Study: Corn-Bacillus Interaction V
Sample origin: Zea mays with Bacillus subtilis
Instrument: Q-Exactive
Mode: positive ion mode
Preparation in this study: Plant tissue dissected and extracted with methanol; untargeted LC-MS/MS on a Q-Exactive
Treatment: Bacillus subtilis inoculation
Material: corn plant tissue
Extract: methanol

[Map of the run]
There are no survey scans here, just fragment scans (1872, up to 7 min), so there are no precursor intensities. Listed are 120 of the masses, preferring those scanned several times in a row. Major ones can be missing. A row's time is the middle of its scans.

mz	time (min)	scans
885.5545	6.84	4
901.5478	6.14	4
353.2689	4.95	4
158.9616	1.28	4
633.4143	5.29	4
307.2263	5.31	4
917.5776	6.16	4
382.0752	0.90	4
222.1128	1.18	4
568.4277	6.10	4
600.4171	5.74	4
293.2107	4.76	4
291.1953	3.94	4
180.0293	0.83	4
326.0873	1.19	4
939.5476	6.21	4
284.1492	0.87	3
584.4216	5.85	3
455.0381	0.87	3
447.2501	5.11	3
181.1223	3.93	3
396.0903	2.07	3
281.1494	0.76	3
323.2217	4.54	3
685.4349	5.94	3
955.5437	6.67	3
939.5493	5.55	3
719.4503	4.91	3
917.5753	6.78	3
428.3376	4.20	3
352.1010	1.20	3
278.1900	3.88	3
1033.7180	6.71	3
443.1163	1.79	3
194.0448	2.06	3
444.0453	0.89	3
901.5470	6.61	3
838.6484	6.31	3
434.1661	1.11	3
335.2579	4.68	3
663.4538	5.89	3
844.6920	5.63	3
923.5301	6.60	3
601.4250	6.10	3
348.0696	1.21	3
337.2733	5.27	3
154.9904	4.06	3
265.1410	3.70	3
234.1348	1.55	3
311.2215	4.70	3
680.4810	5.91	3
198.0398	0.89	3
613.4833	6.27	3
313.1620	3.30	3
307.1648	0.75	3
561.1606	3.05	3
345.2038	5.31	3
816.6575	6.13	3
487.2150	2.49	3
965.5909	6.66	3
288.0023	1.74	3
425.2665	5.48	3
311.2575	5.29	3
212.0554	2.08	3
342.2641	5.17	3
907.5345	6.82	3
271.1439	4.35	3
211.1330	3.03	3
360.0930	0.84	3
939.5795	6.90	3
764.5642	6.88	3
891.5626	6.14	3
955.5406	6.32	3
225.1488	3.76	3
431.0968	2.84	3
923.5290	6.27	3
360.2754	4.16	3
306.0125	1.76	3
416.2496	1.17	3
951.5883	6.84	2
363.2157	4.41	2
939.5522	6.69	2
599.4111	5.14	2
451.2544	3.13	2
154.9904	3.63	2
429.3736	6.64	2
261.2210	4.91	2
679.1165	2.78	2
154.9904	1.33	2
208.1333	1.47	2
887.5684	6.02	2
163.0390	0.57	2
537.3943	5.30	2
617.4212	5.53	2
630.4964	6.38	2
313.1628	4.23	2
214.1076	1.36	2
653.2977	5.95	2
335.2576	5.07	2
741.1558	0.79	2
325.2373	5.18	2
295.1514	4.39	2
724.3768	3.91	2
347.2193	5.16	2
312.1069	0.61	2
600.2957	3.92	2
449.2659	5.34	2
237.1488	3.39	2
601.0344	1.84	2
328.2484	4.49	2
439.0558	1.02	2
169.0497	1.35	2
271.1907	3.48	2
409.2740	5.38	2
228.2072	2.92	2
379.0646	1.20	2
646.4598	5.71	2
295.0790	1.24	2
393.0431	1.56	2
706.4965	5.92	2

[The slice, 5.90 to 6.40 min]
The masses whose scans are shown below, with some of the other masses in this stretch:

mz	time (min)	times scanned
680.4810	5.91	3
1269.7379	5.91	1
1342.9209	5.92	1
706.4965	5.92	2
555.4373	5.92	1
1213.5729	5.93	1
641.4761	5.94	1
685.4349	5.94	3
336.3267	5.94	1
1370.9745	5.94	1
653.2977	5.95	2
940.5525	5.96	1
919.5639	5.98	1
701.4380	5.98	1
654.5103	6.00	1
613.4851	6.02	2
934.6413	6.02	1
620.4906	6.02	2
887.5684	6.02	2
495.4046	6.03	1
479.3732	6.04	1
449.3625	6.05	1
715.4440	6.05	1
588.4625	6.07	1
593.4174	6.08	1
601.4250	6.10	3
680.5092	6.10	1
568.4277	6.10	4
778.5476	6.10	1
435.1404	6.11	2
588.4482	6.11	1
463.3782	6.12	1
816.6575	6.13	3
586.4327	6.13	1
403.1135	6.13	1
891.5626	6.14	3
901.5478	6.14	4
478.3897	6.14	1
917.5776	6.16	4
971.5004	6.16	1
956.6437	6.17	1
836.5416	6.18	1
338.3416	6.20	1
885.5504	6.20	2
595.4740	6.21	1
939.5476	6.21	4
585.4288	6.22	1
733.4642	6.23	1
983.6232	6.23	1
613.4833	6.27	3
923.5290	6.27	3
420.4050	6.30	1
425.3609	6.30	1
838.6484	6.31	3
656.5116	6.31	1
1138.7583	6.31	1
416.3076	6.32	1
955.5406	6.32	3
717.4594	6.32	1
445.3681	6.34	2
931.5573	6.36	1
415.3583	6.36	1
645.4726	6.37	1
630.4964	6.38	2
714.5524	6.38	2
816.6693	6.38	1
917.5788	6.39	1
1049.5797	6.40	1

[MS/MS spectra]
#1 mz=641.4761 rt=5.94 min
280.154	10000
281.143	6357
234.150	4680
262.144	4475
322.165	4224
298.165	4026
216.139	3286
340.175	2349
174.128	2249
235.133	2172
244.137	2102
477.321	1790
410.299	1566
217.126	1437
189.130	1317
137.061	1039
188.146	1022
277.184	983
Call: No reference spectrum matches. No formula scored well. Small ions: 174.128 C12H16N+.

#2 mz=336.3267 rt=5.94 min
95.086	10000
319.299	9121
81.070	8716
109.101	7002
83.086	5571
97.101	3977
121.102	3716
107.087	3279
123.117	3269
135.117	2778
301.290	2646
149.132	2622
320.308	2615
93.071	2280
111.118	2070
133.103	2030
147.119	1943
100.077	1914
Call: The ion is C22H42NO+. Confidence 0.99.
Annotated peaks: m/z 319.299 C22H39O+ (loss of NH3); m/z 301.290 C22H37+ (loss of H2O + NH3); m/z 149.132 C11H17+; m/z 135.117 C10H15+; m/z 123.117 C9H15+; m/z 121.102 C9H13+; m/z 109.101 C8H13+; m/z 97.101 C7H13+; m/z 95.086 C7H11+; m/z 93.071 C7H9+; m/z 83.086 C6H11+; m/z 81.070 C6H9+

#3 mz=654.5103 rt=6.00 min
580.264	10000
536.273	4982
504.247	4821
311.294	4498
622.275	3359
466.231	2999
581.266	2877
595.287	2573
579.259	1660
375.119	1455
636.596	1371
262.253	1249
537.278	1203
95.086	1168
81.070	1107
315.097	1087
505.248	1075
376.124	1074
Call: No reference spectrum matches. No formula scored well. Small ions: 95.086 C7H11+, 81.070 C6H9+.

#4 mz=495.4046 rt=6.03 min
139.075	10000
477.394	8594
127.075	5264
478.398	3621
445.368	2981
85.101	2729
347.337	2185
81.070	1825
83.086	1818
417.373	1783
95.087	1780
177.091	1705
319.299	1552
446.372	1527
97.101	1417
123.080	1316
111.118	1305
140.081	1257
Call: The ion is C30H55O5+. Confidence 0.99.
Annotated peaks: m/z 477.394 C30H53O4+ (loss of H2O); m/z 445.368 C29H49O3+; m/z 417.373 C28H49O2+ (loss of C2H6O3); m/z 319.299 C22H39O+; m/z 177.091 C11H13O2+; m/z 139.075 C8H11O2+; m/z 127.075 C7H11O2+; m/z 123.080 C8H11O+; m/z 97.101 C7H13+; m/z 95.087 C7H11+; m/z 85.101 C6H13+; m/z 83.086 C6H11+; m/z 81.070 C6H9+

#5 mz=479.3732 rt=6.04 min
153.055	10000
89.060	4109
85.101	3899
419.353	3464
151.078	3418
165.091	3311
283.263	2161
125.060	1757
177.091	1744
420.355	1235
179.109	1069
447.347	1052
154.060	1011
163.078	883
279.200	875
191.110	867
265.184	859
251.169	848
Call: Ion C29H51O5+, likely [M+H]+ of C29H50O5; structure open. Confidence 0.94.
Annotated peaks: m/z 447.347 C28H47O4+ (loss of CH4O); m/z 419.353 C27H47O3+ (loss of C2H4O2); m/z 283.263 C18H35O2+; m/z 177.091 C11H13O2+; m/z 165.091 C10H13O2+; m/z 153.055 C8H9O3+; m/z 125.060 C7H9O2+; m/z 85.101 C6H13+

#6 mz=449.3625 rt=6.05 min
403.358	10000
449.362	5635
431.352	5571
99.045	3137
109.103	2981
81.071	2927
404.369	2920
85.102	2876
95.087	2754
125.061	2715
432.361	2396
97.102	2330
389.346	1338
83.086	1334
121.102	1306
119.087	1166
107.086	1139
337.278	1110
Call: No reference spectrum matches. No formula scored well. Losses from the precursor: H2O to 431.352, CH2O2 to 403.358. Small ions: 107.086 C8H11+, 83.086 C6H11+.

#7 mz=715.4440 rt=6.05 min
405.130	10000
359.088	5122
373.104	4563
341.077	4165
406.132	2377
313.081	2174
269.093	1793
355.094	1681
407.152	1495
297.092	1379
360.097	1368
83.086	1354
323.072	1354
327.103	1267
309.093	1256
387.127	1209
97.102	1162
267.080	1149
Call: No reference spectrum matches. No formula scored well. Small ions: 83.086 C6H11+.

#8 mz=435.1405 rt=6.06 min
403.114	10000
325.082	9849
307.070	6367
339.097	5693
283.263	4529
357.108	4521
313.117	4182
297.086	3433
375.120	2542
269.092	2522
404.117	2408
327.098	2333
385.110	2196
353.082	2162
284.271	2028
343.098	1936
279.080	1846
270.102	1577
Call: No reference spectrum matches. No formula scored well. Losses from the precursor: CH4O to 403.114, C2H4O2 to 375.120.

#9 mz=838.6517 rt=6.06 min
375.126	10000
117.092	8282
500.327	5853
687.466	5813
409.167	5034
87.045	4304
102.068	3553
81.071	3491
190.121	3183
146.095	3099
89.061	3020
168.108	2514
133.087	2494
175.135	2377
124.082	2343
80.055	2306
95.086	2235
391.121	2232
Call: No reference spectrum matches. No formula scored well. Small ions: 95.086 C7H11+, 89.061 C4H9O2+, 87.045 C4H7O2+, 81.071 C6H9+. Commonly read as 89.061 (polyethylene glycol unit), though other structures fit.

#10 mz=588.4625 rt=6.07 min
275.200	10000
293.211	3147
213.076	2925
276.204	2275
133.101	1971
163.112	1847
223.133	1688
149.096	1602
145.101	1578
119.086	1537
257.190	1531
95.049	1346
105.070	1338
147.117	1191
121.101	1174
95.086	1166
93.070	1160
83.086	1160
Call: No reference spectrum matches. Tentative formulas, best first: C36H62NO5+, score 0.84. The first would be C36H58O5 as [M+NH4]+. If C36H62NO5+: fragments: 293.211 C18H29O3+, 275.200 C18H27O2+, 257.190 C18H25O+, 223.133 C13H19O3+, 213.076 C10H13O5+, 163.112 C11H15O+, 149.096 C10H13O+, 147.117 C11H15+, 145.101 C11H13+, 133.101 C10H13+, 121.101 C9H13+, 119.086 C9H11+, 105.070 C8H9+, 95.086 C7H11+, 95.049 C6H7O+, 93.070 C7H9+, 83.086 C6H11+.

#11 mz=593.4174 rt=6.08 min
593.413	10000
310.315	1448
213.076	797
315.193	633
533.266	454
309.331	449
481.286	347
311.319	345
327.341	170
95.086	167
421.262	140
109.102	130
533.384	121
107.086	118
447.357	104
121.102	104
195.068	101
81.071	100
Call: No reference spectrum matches. No formula scored well. Small ions: 107.086 C8H11+, 95.086 C7H11+, 81.071 C6H9+.

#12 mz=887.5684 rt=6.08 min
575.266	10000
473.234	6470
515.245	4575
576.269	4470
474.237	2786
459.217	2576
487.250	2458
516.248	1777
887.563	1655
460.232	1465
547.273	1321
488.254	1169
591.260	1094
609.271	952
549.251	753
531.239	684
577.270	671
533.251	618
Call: Ion formula probably C55H75N4O6+. Confidence 0.68.
Annotated peaks: m/z 887.563 precursor; m/z 609.271 C35H37N4O6+; m/z 591.260 C35H35N4O5+; m/z 575.266 C35H35N4O4+; m/z 549.251 C33H33N4O4+; m/z 547.273 C34H35N4O3+; m/z 531.239 C33H31N4O3+; m/z 460.232 C23H32N4O6+•

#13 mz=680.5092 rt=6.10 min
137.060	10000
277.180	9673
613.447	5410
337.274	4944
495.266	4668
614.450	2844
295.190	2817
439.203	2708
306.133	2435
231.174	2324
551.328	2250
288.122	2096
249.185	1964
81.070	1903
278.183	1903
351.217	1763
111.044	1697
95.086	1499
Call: Ion formula probably C39H70NO8+. Confidence 0.73.
Annotated peaks: m/z 613.447 C38H61O6+; m/z 351.217 C20H31O5+; m/z 337.274 C21H37O3+; m/z 306.133 C16H20NO5+; m/z 295.190 C17H27O4+; m/z 288.122 C16H18NO4+; m/z 277.180 C17H25O3+; m/z 249.185 C16H25O2+; m/z 231.174 C16H23O+; m/z 137.060 C8H9O2+; m/z 111.044 C6H7O2+; m/z 95.086 C7H11+; m/z 81.070 C6H9+

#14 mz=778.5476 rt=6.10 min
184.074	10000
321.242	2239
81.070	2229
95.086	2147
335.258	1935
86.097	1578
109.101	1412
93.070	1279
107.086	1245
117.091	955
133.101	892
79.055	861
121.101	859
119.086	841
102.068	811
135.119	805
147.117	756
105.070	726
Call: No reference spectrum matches. No formula scored well. Small ions: 147.117 C11H15+, 133.101 C10H13+, 121.101 C9H13+, 119.086 C9H11+, 109.101 C8H13+, 107.086 C8H11+, 105.070 C8H9+, 95.086 C7H11+, 93.070 C7H9+, 86.097 C5H12N+, 81.070 C6H9+, 79.055 C6H7+.

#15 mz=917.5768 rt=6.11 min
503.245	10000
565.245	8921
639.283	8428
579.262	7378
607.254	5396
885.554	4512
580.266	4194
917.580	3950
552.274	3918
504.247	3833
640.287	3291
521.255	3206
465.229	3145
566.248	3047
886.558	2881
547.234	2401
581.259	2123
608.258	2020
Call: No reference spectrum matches. No formula scored well. Losses from the precursor: CH4O to 885.554.

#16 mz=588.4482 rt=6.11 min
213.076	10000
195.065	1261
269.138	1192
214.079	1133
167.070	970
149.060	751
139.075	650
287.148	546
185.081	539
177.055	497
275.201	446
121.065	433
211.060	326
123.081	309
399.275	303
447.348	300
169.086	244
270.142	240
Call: Ion C32H62NO8+, likely [M+NH4]+ of C32H58O8; structure open. Confidence 0.87. Class: Carboxylic acids and derivatives.
Annotated peaks: m/z 287.148 C14H23O6+; m/z 275.201 C18H27O2+; m/z 269.138 C14H21O5+; m/z 213.076 C10H13O5+; m/z 195.065 C10H11O4+; m/z 185.081 C9H13O4+; m/z 177.055 C10H9O3+; m/z 167.070 C9H11O3+; m/z 149.060 C9H9O2+; m/z 139.075 C8H11O2+; m/z 121.065 C8H9O+
Chance of each structure for C32H58O8 [M+NH4]+: tris(2-ethylhexyl) 2-acetyloxypropane-1,2,3-tricarboxylate, CCCCC(CC)COC(=O)CC(CC(=O)OCC(CC)CCCC)(OC(C)=O)C(=O)OCC(CC)CCCC, p=0.27; something else, p=0.73

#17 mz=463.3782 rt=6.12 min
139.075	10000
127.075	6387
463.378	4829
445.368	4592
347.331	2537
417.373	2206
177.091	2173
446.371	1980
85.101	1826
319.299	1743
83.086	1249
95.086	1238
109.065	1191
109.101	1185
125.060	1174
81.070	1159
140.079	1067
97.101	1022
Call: The ion is C29H51O4+. Confidence 0.99.
Annotated peaks: m/z 463.378 precursor; m/z 445.368 C29H49O3+ (loss of H2O); m/z 417.373 C28H49O2+ (loss of CH2O2); m/z 347.331 C24H43O+; m/z 319.299 C22H39O+; m/z 177.091 C11H13O2+; m/z 139.075 C8H11O2+; m/z 127.075 C7H11O2+; m/z 125.060 C7H9O2+; m/z 109.101 C8H13+; m/z 109.065 C7H9O+; m/z 97.101 C7H13+; m/z 95.086 C7H11+; m/z 85.101 C6H13+; m/z 83.086 C6H11+; m/z 81.070 C6H9+

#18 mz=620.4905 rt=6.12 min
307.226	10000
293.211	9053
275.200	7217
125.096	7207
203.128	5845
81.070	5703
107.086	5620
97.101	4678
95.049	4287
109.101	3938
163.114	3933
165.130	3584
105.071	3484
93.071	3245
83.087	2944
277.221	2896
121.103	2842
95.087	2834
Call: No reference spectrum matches. No formula scored well. Small ions: 125.096 C8H13O+, 109.101 C8H13+, 107.086 C8H11+, 97.101 C7H13+, 95.049 C6H7O+, 81.070 C6H9+.

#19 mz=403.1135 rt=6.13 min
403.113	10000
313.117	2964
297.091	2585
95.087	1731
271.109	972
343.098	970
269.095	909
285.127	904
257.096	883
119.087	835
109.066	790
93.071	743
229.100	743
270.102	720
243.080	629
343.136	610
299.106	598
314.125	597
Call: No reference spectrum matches. No formula scored well. Small ions: 93.071 C7H9+.

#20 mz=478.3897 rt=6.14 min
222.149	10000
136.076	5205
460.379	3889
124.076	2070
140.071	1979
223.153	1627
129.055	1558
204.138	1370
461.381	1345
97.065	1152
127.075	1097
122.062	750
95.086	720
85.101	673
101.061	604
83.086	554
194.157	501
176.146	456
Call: The ion is C29H52NO4+. Confidence 0.98.
Annotated peaks: m/z 460.379 C29H50NO3+ (loss of H2O); m/z 222.149 C13H20NO2+; m/z 204.138 C13H18NO+; m/z 140.071 C7H10NO2+; m/z 136.076 C8H10NO+; m/z 129.055 C6H9O3+; m/z 127.075 C7H11O2+; m/z 124.076 C7H10NO+; m/z 97.065 C6H9O+; m/z 95.086 C7H11+; m/z 85.101 C6H13+; m/z 83.086 C6H11+

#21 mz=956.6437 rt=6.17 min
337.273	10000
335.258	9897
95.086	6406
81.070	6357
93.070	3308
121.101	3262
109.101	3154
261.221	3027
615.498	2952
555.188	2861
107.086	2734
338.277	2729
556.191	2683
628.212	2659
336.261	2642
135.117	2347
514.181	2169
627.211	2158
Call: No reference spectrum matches. No formula scored well. Small ions: 135.117 C10H15+, 121.101 C9H13+, 109.101 C8H13+, 107.086 C8H11+, 95.086 C7H11+, 93.070 C7H9+, 81.070 C6H9+.

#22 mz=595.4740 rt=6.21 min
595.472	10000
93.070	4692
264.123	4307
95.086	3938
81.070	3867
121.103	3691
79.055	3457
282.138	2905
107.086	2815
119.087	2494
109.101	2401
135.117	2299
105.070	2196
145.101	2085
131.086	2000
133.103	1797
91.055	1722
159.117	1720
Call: Ion formula probably C39H63O4+. This ion alone may not settle the call. Confidence 0.79.
Annotated peaks: m/z 595.472 precursor; m/z 159.117 C12H15+; m/z 145.101 C11H13+; m/z 135.117 C10H15+; m/z 131.086 C10H11+; m/z 109.101 C8H13+; m/z 107.086 C8H11+; m/z 105.070 C8H9+; m/z 95.086 C7H11+; m/z 93.070 C7H9+; m/z 91.055 C7H7+; m/z 81.070 C6H9+; m/z 79.055 C6H7+

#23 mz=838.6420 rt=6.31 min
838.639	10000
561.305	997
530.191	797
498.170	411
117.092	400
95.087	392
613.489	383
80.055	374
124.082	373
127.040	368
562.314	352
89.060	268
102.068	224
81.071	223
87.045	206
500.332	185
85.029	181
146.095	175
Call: Ion formula probably C46H89NNaO10+. This ion alone may not settle the call.

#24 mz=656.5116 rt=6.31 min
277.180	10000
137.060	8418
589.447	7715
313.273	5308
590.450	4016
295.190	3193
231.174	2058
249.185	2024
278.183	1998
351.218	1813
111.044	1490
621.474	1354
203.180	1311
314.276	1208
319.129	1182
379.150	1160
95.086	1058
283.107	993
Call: Ion C37H70NO8+, likely [M+NH4]+ of C37H66O8; structure open. Confidence 0.96.
Annotated peaks: m/z 621.474 C37H65O7+ (loss of H2O + NH3); m/z 589.447 C36H61O6+; m/z 351.218 C20H31O5+; m/z 313.273 C19H37O3+; m/z 295.190 C17H27O4+; m/z 277.180 C17H25O3+; m/z 249.185 C16H25O2+; m/z 231.174 C16H23O+; m/z 203.180 C15H23+; m/z 137.060 C8H9O2+; m/z 111.044 C6H7O2+; m/z 95.086 C7H11+

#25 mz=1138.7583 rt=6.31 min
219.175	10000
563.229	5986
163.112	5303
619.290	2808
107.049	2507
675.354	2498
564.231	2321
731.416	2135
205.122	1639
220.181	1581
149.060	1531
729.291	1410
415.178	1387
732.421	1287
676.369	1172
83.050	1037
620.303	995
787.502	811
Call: Ion formula probably C69H104NO12+. Confidence 0.55.
Annotated peaks: m/z 787.502 C45H71O11+; m/z 732.421 C44H60O9+•; m/z 731.416 C44H59O9+; m/z 729.291 C41H45O12+; m/z 676.369 C36H54NO11+; m/z 675.354 C40H51O9+; m/z 415.178 C26H25NO4+•; m/z 220.181 C15H24O+•; m/z 219.175 C15H23O+; m/z 205.122 C13H17O2+; m/z 163.112 C11H15O+; m/z 149.060 C9H9O2+; m/z 107.049 C7H7O+; m/z 83.050 C5H7O+
Chance of each structure for C69H100O12 [M+NH4]+: CC(C)(C)c1cc(CCC(=O)OC(OC(=O)CCc2cc(C(C)(C)C)c(O)c(C(C)(C)C)c2)(OC(=O)CCc2cc(C(C)(C)C)c(O)c(C(C)(C)C)c2)OC(=O)CCc2cc(C(C)(C)C)c(O)c(C(C)(C)C)c2)cc(C(C)(C)C)c1O, p=0.11; CC(C)(C)c1cc(CCC(=O)OCC(COC(=O)CCc2cc(C(C)(C)C)c(O)c(C(C)(C)C)c2)(COC(=O)CCc2cc(C(C)(C)C)c(O)c(C(C)(C)C)c2)COC(=O)CCc2cc(C(C)(C)C)c(O)c(C(C)(C)C)c2)ccc1O, p=0.09; something else, p=0.80

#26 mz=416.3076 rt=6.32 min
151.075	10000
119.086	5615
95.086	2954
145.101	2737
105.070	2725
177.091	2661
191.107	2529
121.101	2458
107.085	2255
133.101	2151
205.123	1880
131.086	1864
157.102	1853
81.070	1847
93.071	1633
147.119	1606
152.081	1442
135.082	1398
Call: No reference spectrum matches. No formula scored well. Small ions: 157.102 C12H13+, 145.101 C11H13+, 133.101 C10H13+, 131.086 C10H11+, 121.101 C9H13+, 119.086 C9H11+, 107.085 C8H11+, 105.070 C8H9+, 95.086 C7H11+, 93.071 C7H9+, 81.070 C6H9+.

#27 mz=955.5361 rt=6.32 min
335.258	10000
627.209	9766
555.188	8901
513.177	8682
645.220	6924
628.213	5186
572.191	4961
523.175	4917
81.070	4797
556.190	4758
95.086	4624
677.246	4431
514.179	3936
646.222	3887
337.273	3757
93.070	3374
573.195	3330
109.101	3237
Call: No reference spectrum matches. No formula scored well. Small ions: 109.101 C8H13+, 95.086 C7H11+, 93.070 C7H9+, 81.070 C6H9+.

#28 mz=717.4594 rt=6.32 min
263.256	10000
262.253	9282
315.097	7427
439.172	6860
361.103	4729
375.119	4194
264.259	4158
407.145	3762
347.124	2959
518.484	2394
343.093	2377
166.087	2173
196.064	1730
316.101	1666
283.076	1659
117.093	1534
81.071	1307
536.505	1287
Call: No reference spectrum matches. No formula scored well.

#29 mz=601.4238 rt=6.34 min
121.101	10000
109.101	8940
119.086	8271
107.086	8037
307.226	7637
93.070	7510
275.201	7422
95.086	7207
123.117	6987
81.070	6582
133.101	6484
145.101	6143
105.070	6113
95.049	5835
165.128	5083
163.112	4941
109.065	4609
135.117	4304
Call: The ion is C40H57O4+. Confidence 1.00. Class: Prenol lipids.
Annotated peaks: m/z 307.226 C19H31O3+; m/z 275.201 C18H27O2+; m/z 165.128 C11H17O+; m/z 163.112 C11H15O+; m/z 145.101 C11H13+; m/z 135.117 C10H15+; m/z 133.101 C10H13+; m/z 123.117 C9H15+; m/z 121.101 C9H13+; m/z 119.086 C9H11+; m/z 109.101 C8H13+; m/z 109.065 C7H9O+; m/z 107.086 C8H11+; m/z 105.070 C8H9+; m/z 95.086 C7H11+; m/z 95.049 C6H7O+; m/z 93.070 C7H9+; m/z 81.070 C6H9+

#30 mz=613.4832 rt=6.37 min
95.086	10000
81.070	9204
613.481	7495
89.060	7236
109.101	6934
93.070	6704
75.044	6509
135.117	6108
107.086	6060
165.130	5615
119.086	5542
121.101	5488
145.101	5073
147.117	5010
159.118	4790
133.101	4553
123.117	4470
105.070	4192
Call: The ion is C39H65O5+. Confidence 0.99. Class: Glycerolipids.
Annotated peaks: m/z 613.481 precursor; m/z 159.118 C12H15+; m/z 147.117 C11H15+; m/z 145.101 C11H13+; m/z 135.117 C10H15+; m/z 133.101 C10H13+; m/z 123.117 C9H15+; m/z 121.101 C9H13+; m/z 119.086 C9H11+; m/z 109.101 C8H13+; m/z 107.086 C8H11+; m/z 105.070 C8H9+; m/z 95.086 C7H11+; m/z 93.070 C7H9+; m/z 81.070 C6H9+; m/z 75.044 C3H7O2+

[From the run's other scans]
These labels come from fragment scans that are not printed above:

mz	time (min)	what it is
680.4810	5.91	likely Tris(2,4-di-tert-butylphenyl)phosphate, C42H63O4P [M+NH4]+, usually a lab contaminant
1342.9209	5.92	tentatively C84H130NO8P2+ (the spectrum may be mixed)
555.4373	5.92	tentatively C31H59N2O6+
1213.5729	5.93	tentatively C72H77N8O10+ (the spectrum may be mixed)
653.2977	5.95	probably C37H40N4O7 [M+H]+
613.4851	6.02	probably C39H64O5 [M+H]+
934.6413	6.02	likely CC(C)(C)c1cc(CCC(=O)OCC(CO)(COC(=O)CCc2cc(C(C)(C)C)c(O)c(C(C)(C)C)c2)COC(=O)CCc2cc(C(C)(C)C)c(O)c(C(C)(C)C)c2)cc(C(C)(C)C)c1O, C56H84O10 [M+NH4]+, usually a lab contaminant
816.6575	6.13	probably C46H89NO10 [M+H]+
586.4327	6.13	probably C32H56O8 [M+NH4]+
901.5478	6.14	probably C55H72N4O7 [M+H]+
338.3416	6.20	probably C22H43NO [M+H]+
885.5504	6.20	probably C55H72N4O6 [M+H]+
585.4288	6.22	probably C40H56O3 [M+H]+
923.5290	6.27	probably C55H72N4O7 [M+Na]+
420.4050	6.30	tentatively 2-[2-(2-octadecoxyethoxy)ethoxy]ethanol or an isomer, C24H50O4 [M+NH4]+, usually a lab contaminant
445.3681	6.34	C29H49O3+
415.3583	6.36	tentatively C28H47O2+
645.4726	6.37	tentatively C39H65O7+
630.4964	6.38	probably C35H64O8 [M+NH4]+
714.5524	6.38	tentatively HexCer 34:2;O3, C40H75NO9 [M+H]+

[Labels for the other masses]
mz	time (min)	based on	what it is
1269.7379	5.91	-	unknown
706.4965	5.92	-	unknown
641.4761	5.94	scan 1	unknown
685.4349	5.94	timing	probably [M+Na]+ of the molecule that gives 680.4810 (likely Tris(2,4-di-tert-butylphenyl)phosphate), usually a lab contaminant
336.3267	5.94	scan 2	C22H42NO+
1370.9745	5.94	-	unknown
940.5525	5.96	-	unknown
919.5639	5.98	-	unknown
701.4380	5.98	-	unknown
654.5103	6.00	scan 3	unknown
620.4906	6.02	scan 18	unknown
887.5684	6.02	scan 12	tentatively C55H75N4O6+
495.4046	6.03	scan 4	C30H55O5+
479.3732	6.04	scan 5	probably C29H50O5 [M+H]+
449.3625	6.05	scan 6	unknown
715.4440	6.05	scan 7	unknown
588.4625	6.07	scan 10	unknown
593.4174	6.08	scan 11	unknown
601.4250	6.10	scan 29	C40H57O4+
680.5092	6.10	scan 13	tentatively C39H70NO8+
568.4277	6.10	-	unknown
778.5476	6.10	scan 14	unknown
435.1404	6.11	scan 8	unknown
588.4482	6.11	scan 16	probably C32H58O8 [M+NH4]+
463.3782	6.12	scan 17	C29H51O4+
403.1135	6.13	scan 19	unknown
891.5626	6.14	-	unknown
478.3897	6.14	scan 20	C29H52NO4+
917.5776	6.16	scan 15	unknown
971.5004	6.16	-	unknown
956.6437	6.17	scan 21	unknown
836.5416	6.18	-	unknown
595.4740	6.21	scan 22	tentatively C39H63O4+
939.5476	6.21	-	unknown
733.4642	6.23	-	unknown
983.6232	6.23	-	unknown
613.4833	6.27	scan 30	C39H65O5+
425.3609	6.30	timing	probably [M+Na]+ of the molecule that gives 420.4050 (tentatively 2-[2-(2-octadecoxyethoxy)ethoxy]ethanol or an isomer), usually a lab contaminant
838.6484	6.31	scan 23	tentatively C46H89NNaO10+
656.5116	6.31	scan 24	probably C37H66O8 [M+NH4]+
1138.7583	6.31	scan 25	tentatively C69H104NO12+
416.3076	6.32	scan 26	unknown
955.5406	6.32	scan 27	unknown
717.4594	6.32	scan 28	unknown
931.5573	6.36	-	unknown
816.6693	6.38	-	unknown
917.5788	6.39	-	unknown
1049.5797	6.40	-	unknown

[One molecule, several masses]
- At 5.91 min, 2 masses probably come from one molecule, likely Tris(2,4-di-tert-butylphenyl)phosphate (C42H63O4P), usually a lab contaminant: 680.4810 [M+NH4]+ and 685.4349 [M+Na]+.
- At 6.30 min, 2 masses probably come from one molecule, tentatively 2-[2-(2-octadecoxyethoxy)ethoxy]ethanol or an isomer (C24H50O4), usually a lab contaminant: 420.4050 [M+NH4]+ and 425.3609 [M+Na]+.